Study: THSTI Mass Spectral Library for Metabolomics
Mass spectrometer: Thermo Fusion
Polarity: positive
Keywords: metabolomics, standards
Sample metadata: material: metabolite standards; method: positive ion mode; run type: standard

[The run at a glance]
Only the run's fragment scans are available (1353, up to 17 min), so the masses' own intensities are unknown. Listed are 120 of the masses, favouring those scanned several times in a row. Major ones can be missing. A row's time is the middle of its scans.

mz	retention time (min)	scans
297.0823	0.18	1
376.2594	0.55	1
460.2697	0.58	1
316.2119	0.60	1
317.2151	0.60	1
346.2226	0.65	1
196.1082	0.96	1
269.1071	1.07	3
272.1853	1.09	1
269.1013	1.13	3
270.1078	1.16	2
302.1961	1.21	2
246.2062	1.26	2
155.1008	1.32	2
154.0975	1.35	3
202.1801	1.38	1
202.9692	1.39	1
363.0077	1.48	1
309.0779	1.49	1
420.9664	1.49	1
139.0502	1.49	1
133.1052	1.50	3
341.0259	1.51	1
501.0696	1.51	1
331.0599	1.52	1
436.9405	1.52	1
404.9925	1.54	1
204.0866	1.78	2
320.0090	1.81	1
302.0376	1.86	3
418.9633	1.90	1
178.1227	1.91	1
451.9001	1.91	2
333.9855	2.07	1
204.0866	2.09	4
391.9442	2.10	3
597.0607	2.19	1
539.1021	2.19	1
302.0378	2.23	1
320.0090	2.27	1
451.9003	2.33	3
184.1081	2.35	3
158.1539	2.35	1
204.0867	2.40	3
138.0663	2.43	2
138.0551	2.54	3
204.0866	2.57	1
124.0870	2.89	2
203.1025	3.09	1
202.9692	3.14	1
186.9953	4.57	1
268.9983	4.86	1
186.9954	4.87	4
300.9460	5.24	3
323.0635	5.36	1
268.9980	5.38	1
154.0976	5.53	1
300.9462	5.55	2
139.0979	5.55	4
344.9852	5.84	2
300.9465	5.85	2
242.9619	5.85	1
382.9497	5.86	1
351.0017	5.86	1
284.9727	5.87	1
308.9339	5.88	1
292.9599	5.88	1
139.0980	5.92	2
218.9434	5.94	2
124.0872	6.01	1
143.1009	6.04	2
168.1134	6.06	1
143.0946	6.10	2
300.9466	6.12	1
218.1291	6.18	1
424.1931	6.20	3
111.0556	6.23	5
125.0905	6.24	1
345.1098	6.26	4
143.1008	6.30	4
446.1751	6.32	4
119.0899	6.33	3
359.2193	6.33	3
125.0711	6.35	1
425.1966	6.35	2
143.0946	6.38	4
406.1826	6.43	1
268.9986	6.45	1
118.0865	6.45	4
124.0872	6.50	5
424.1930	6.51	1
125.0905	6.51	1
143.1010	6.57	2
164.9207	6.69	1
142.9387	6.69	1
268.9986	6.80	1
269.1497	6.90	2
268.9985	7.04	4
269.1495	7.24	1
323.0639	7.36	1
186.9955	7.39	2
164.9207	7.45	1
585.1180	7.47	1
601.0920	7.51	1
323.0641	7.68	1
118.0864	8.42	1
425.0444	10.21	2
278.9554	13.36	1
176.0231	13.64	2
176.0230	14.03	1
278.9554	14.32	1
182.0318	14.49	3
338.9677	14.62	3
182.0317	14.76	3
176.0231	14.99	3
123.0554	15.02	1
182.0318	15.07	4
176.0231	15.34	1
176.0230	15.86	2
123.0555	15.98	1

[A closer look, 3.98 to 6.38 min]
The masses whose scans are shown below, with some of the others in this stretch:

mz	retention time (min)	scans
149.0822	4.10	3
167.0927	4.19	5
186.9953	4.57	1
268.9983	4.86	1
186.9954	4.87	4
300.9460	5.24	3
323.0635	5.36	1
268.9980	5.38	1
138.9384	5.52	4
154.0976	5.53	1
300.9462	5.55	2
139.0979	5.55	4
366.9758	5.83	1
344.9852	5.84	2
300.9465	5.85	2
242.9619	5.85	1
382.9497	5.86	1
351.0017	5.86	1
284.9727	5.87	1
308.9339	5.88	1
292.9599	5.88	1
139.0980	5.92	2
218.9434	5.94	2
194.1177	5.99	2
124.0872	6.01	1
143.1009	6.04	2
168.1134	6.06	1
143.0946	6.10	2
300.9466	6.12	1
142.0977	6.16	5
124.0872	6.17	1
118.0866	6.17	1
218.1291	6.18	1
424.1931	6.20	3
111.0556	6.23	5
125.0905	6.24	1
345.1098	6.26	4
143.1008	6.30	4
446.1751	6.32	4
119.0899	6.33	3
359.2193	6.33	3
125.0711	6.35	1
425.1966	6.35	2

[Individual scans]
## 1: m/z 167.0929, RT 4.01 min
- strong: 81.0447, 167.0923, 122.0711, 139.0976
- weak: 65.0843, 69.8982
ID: Tentatively 4-amino-5-formamidomethyl-2-methylpyrimidine, Cc1ncc(CNC=O)c(N)n1 (C7H10N4O, [M+H]+). Class: Diazines.
Peak assignments:
- 167.0923: C7H11N4O+ precursor
- 139.0976: C6H11N4+ (CO lost)
- 122.0711: C6H8N3+ (CH3NO lost)
- 81.0447: C4H5N2+ (C3H6N2O lost)
Candidates for C7H10N4O [M+H]+, with the chance of each:
- 4-amino-5-formamidomethyl-2-methylpyrimidine, Cc1ncc(CNC=O)c(N)n1 0.65
- something else 0.35

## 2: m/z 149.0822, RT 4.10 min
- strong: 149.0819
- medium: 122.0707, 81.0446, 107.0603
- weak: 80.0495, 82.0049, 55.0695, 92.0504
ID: Ion C7H9N4+, likely [M+H]+ of C7H8N4; structure open.
Peak assignments:
- 149.0819: C7H9N4+ precursor
- 122.0707: C6H8N3+ (HCN lost)
- 107.0603: C6H7N2+ (CH2N2 lost)
- 92.0504: C6H6N+ (CH3N3 lost)
- 81.0446: C4H5N2+ (C3H4N2 lost)
- 80.0495: C5H6N+ (C2H3N3 lost)

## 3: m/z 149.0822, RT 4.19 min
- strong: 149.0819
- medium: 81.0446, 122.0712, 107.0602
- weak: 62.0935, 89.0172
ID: Ion C7H9N4+, likely [M+H]+ of C7H8N4; structure open.
Peak assignments:
- 149.0819: C7H9N4+ precursor
- 122.0712: C6H8N3+ (HCN lost)
- 107.0602: C6H7N2+ (CH2N2 lost)
- 81.0446: C4H5N2+ (C3H4N2 lost)
Candidates for C7H8N4 [M+H]+, with the chance of each:
- 5,7-Dimethyl-[1,2,4]triazolo[4,3-a]pyrimidine, Cc1cc(C)n2cnnc2n1 0.15
- 3,5-dimethyl-[1,2,4]triazolo[4,3-a]pyrimidine, Cc1ccnc2nnc(C)n12 0.04
- (4,6-Dimethylpyrimidin-2-yl)cyanamide, Cc1cc(C)nc(NC#N)n1 0.03
- something else 0.78

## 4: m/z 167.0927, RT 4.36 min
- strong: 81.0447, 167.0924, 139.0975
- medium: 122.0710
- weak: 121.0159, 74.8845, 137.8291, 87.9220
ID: Ion C7H11N4O+, likely [M+H]+ of C7H10N4O; structure open.
Peak assignments:
- 167.0924: C7H11N4O+ precursor
- 139.0975: C6H11N4+ (CO lost)
- 122.0710: C6H8N3+ (CH3NO lost)
- 81.0447: C4H5N2+ (C3H6N2O lost)
Candidates for C7H10N4O [M+H]+, with the chance of each:
- 4-amino-5-formamidomethyl-2-methylpyrimidine, Cc1ncc(CNC=O)c(N)n1 0.37
- something else 0.63

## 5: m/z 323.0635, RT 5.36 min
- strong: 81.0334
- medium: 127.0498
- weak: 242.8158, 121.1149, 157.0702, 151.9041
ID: Tentatively Thymidine 5'-monophosphate, Cc1cn(C2CC(O)C(COP(=O)(O)O)O2)c(=O)nc1O (C10H15N2O8P, [M+H]+). Class: Pyrimidine nucleotides.
Peak assignments:
- 127.0498: C5H7N2O2+
- 81.0334: C5H5O+
Candidates for C10H15N2O8P [M+H]+, with the chance of each:
- Thymidine 5'-monophosphate, Cc1cn(C2CC(O)C(COP(=O)(O)O)O2)c(=O)nc1O 0.65
- something else 0.35

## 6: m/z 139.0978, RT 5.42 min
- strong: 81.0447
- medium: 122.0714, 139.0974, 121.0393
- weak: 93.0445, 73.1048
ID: The ion is C6H11N4+. Class: Diazines.
Peak assignments:
- 139.0974: C6H11N4+ precursor
- 122.0714: C6H8N3+ (NH3 lost)
- 93.0445: C5H5N2+ (CH6N2 lost)
- 81.0447: C4H5N2+ (C2H6N2 lost)

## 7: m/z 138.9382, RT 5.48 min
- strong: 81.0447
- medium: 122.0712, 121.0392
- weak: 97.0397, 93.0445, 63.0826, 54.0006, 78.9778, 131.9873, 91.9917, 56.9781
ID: Not annotated.

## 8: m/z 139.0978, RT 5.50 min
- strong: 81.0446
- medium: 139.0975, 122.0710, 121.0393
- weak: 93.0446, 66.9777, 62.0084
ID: The ion is C6H11N4+. Class: Diazines.
Peak assignments:
- 139.0975: C6H11N4+ precursor
- 122.0710: C6H8N3+ (NH3 lost)
- 93.0446: C5H5N2+ (CH6N2 lost)
- 81.0446: C4H5N2+ (C2H6N2 lost)

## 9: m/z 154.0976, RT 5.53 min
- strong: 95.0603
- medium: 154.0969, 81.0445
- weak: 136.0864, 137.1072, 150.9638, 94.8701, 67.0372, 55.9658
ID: Tentatively N-Acetylhistamine, CC(=O)NCCc1c[nH]cn1 (C7H11N3O, [M+H]+).
Peak assignments:
- 154.0969: C7H12N3O+ precursor
- 136.0864: C7H10N3+ (H2O lost)
- 95.0603: C5H7N2+ (C2H5NO lost)
- 81.0445: C4H5N2+ (C3H7NO lost)
Candidates for C7H11N3O [M+H]+, with the chance of each:
- N-Acetylhistamine, CC(=O)NCCc1c[nH]cn1 0.53
- something else 0.47

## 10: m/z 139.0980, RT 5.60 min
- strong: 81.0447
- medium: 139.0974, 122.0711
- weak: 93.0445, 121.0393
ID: The ion is C6H11N4+. Class: Diazines.
Peak assignments:
- 139.0974: C6H11N4+ precursor
- 122.0711: C6H8N3+ (NH3 lost)
- 93.0445: C5H5N2+ (CH6N2 lost)
- 81.0447: C4H5N2+ (C2H6N2 lost)

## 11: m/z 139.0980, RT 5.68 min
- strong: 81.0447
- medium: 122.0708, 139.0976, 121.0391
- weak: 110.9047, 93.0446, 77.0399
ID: The ion is C6H11N4+. Class: Diazines.
Peak assignments:
- 139.0976: C6H11N4+ precursor
- 122.0708: C6H8N3+ (NH3 lost)
- 93.0446: C5H5N2+ (CH6N2 lost)
- 81.0447: C4H5N2+ (C2H6N2 lost)

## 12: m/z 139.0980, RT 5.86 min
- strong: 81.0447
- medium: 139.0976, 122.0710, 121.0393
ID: The ion is C6H11N4+. Class: Diazines.
Peak assignments:
- 139.0976: C6H11N4+ precursor
- 122.0710: C6H8N3+ (NH3 lost)
- 81.0447: C4H5N2+ (C2H6N2 lost)

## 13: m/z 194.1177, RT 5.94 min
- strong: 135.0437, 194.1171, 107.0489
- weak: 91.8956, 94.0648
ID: The ion is C11H16NO2+.
Peak assignments:
- 194.1171: C11H16NO2+ precursor
- 135.0437: C8H7O2+ (C3H9N lost)
- 107.0489: C7H7O+ (C4H9NO lost)
- 94.0648: C6H8N+

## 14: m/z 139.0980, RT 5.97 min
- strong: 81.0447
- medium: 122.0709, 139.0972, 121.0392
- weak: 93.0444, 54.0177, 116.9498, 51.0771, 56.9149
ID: The ion is C6H11N4+. Class: Diazines.
Peak assignments:
- 139.0972: C6H11N4+ precursor
- 122.0709: C6H8N3+ (NH3 lost)
- 93.0444: C5H5N2+ (CH6N2 lost)
- 81.0447: C4H5N2+ (C2H6N2 lost)

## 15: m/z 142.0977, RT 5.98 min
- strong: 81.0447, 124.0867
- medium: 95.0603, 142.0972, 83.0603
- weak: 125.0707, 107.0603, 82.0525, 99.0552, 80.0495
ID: Histidinol, C6H11N3O, [M+H]+, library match (level 2). SMILES [nH]1cncc1CC(N)CO. Belongs to Organic nitrogen compounds / Organonitrogen compounds.
Peak assignments:
- 142.0972: C6H12N3O+ precursor
- 125.0707: C6H9N2O+ (NH3 lost)
- 124.0867: C6H10N3+ (H2O lost)
- 107.0603: C6H7N2+ (H2O + NH3 lost)
- 99.0552: C4H7N2O+ (C2H5N lost)
- 95.0603: C5H7N2+ (CH5NO lost)
- 83.0603: C4H7N2+ (C2H5NO lost)
- 81.0447: C4H5N2+ (C2H7NO lost)
- 80.0495: C5H6N+ (CH6N2O lost)

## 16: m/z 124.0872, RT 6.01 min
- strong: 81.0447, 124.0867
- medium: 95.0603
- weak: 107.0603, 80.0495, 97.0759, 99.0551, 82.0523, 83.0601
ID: The ion is C6H10N3+.
Peak assignments:
- 124.0867: C6H10N3+ precursor
- 107.0603: C6H7N2+ (NH3 lost)
- 95.0603: C5H7N2+ (CH3N lost)
- 81.0447: C4H5N2+ (C2H5N lost)
- 80.0495: C5H6N+ (CH4N2 lost)

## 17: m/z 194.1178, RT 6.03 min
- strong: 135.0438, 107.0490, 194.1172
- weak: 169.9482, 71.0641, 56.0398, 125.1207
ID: The ion is C11H16NO2+.
Peak assignments:
- 194.1172: C11H16NO2+ precursor
- 135.0438: C8H7O2+ (C3H9N lost)
- 107.0490: C7H7O+ (C4H9NO lost)

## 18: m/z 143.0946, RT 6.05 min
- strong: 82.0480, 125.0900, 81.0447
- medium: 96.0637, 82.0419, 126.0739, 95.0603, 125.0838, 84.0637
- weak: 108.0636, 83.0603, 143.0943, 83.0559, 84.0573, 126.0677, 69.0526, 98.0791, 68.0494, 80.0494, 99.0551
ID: Neutral losses: H2O to 125.0838. Small ions: 95.0603 C5H7N2+, 83.0603 C4H7N2+, 81.0447 C4H5N2+.

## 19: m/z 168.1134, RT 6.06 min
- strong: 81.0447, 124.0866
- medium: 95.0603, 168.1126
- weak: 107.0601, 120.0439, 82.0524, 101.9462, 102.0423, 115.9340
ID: The ion is C8H14N3O+.
Peak assignments:
- 168.1126: C8H14N3O+ precursor
- 124.0866: C6H10N3+ (C2H4O lost)
- 107.0601: C6H7N2+ (C2H7NO lost)
- 95.0603: C5H7N2+ (C3H7NO lost)
- 81.0447: C4H5N2+ (C4H9NO lost)

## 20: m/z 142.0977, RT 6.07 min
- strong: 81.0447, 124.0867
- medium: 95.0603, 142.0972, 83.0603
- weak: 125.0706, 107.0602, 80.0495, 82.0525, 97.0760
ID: Putatively Histidinol (C6H11N3O, [M+H]+): NC(CO)Cc1cnc[nH]1. Belongs to Organic nitrogen compounds > Organonitrogen compounds.
Peak assignments:
- 142.0972: C6H12N3O+ precursor
- 125.0706: C6H9N2O+ (NH3 lost)
- 124.0867: C6H10N3+ (H2O lost)
- 107.0602: C6H7N2+ (H2O + NH3 lost)
- 97.0760: C5H9N2+ (CH3NO lost)
- 95.0603: C5H7N2+ (CH5NO lost)
- 83.0603: C4H7N2+ (C2H5NO lost)
- 81.0447: C4H5N2+ (C2H7NO lost)
- 80.0495: C5H6N+ (CH6N2O lost)

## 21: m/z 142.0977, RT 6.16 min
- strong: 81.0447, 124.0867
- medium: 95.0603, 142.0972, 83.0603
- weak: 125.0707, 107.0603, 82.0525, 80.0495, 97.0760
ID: [M+H]+ of Histidinol (C6H11N3O); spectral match. NC(CO)Cc1cnc[nH]1. Compound class: Organic nitrogen compounds / Organonitrogen compounds.
Peak assignments:
- 142.0972: C6H12N3O+ precursor
- 125.0707: C6H9N2O+ (NH3 lost)
- 124.0867: C6H10N3+ (H2O lost)
- 107.0603: C6H7N2+ (H2O + NH3 lost)
- 97.0760: C5H9N2+ (CH3NO lost)
- 95.0603: C5H7N2+ (CH5NO lost)
- 83.0603: C4H7N2+ (C2H5NO lost)
- 81.0447: C4H5N2+ (C2H7NO lost)
- 80.0495: C5H6N+ (CH6N2O lost)

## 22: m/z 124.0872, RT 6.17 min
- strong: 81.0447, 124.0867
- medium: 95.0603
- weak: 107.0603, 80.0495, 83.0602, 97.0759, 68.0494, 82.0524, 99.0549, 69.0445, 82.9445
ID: The ion is C6H10N3+.
Peak assignments:
- 124.0867: C6H10N3+ precursor
- 107.0603: C6H7N2+ (NH3 lost)
- 95.0603: C5H7N2+ (CH3N lost)
- 81.0447: C4H5N2+ (C2H5N lost)
- 80.0495: C5H6N+ (CH4N2 lost)

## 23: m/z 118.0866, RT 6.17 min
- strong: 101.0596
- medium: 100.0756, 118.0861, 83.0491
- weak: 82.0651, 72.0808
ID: The ion is C5H12NO2+.
Peak assignments:
- 118.0861: C5H12NO2+ precursor
- 101.0596: C5H9O2+ (NH3 lost)
- 100.0756: C5H10NO+ (H2O lost)
- 83.0491: C5H7O+ (H2O + NH3 lost)
- 82.0651: C5H8N+ (2 H2O lost)
- 72.0808: C4H10N+ (CH2O2 lost)

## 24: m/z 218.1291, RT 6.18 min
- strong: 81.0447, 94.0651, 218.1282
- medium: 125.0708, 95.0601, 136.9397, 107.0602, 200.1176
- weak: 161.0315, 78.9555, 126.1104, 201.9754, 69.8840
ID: The ion is C12H16N3O+.
Peak assignments:
- 218.1282: C12H16N3O+ precursor
- 200.1176: C12H14N3+ (H2O lost)
- 125.0708: C6H9N2O+ (C6H7N lost)
- 107.0602: C6H7N2+
- 95.0601: C5H7N2+
- 94.0651: C6H8N+
- 81.0447: C4H5N2+

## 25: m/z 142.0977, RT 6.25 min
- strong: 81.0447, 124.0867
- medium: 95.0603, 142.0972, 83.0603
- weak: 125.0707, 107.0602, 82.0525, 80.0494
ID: Histidinol, C6H11N3O, [M+H]+, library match (level 2). SMILES NC(CO)Cc1cnc[nH]1. Compound class: Organonitrogen compounds.
Peak assignments:
- 142.0972: C6H12N3O+ precursor
- 125.0707: C6H9N2O+ (NH3 lost)
- 124.0867: C6H10N3+ (H2O lost)
- 107.0602: C6H7N2+ (H2O + NH3 lost)
- 95.0603: C5H7N2+ (CH5NO lost)
- 83.0603: C4H7N2+ (C2H5NO lost)
- 81.0447: C4H5N2+ (C2H7NO lost)
- 80.0494: C5H6N+ (CH6N2O lost)

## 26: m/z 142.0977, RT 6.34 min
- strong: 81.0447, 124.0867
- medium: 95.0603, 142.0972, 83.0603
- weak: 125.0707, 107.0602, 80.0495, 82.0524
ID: Histidinol, C6H11N3O, [M+H]+, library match (level 2). SMILES NC(CO)Cc1cnc[nH]1. Class: Organic nitrogen compounds > Organonitrogen compounds.
Peak assignments:
- 142.0972: C6H12N3O+ precursor
- 125.0707: C6H9N2O+ (NH3 lost)
- 124.0867: C6H10N3+ (H2O lost)
- 107.0602: C6H7N2+ (H2O + NH3 lost)
- 95.0603: C5H7N2+ (CH5NO lost)
- 83.0603: C4H7N2+ (C2H5NO lost)
- 81.0447: C4H5N2+ (C2H7NO lost)
- 80.0495: C5H6N+ (CH6N2O lost)

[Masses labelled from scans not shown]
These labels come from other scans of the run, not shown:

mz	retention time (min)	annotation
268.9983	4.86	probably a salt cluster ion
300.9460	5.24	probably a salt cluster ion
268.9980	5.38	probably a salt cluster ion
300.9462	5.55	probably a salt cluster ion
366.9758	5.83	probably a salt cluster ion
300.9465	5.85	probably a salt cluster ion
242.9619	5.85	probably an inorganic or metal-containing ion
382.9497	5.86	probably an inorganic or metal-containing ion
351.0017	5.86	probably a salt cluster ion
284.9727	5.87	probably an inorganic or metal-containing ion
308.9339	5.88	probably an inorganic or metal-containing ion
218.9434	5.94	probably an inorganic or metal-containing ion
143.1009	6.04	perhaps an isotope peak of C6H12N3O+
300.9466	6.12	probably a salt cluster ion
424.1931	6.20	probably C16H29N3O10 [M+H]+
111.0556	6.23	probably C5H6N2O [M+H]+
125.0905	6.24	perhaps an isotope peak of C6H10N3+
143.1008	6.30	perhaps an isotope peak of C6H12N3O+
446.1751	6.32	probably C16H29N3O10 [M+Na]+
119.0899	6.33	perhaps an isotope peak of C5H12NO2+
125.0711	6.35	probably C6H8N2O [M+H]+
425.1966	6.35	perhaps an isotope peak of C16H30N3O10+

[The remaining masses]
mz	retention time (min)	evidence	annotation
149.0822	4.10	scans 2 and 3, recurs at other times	probably C7H8N4 [M+H]+ (perhaps background, or a peak's tail)
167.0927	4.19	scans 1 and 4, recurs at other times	tentatively 4-amino-5-formamidomethyl-2-methylpyrimidine, C7H10N4O [M+H]+ (perhaps background, or a peak's tail)
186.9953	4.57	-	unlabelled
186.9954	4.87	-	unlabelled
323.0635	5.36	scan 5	tentatively Thymidine 5'-monophosphate, C10H15N2O8P [M+H]+
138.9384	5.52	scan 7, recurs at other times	unlabelled (perhaps background, or a peak's tail)
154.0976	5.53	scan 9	tentatively N-Acetylhistamine, C7H11N3O [M+H]+
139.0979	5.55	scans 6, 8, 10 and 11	C6H11N4+
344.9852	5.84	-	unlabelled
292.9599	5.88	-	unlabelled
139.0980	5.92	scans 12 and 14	C6H11N4+
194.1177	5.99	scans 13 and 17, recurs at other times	C11H16NO2+ (perhaps background, or a peak's tail)
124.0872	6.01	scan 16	C6H10N3+
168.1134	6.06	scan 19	C8H14N3O+
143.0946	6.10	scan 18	unlabelled
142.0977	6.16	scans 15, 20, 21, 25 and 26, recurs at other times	putatively Histidinol, C6H11N3O [M+H]+ (perhaps background, or a peak's tail)
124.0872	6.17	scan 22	C6H10N3+
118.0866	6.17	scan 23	C5H12NO2+
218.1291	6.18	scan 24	C12H16N3O+
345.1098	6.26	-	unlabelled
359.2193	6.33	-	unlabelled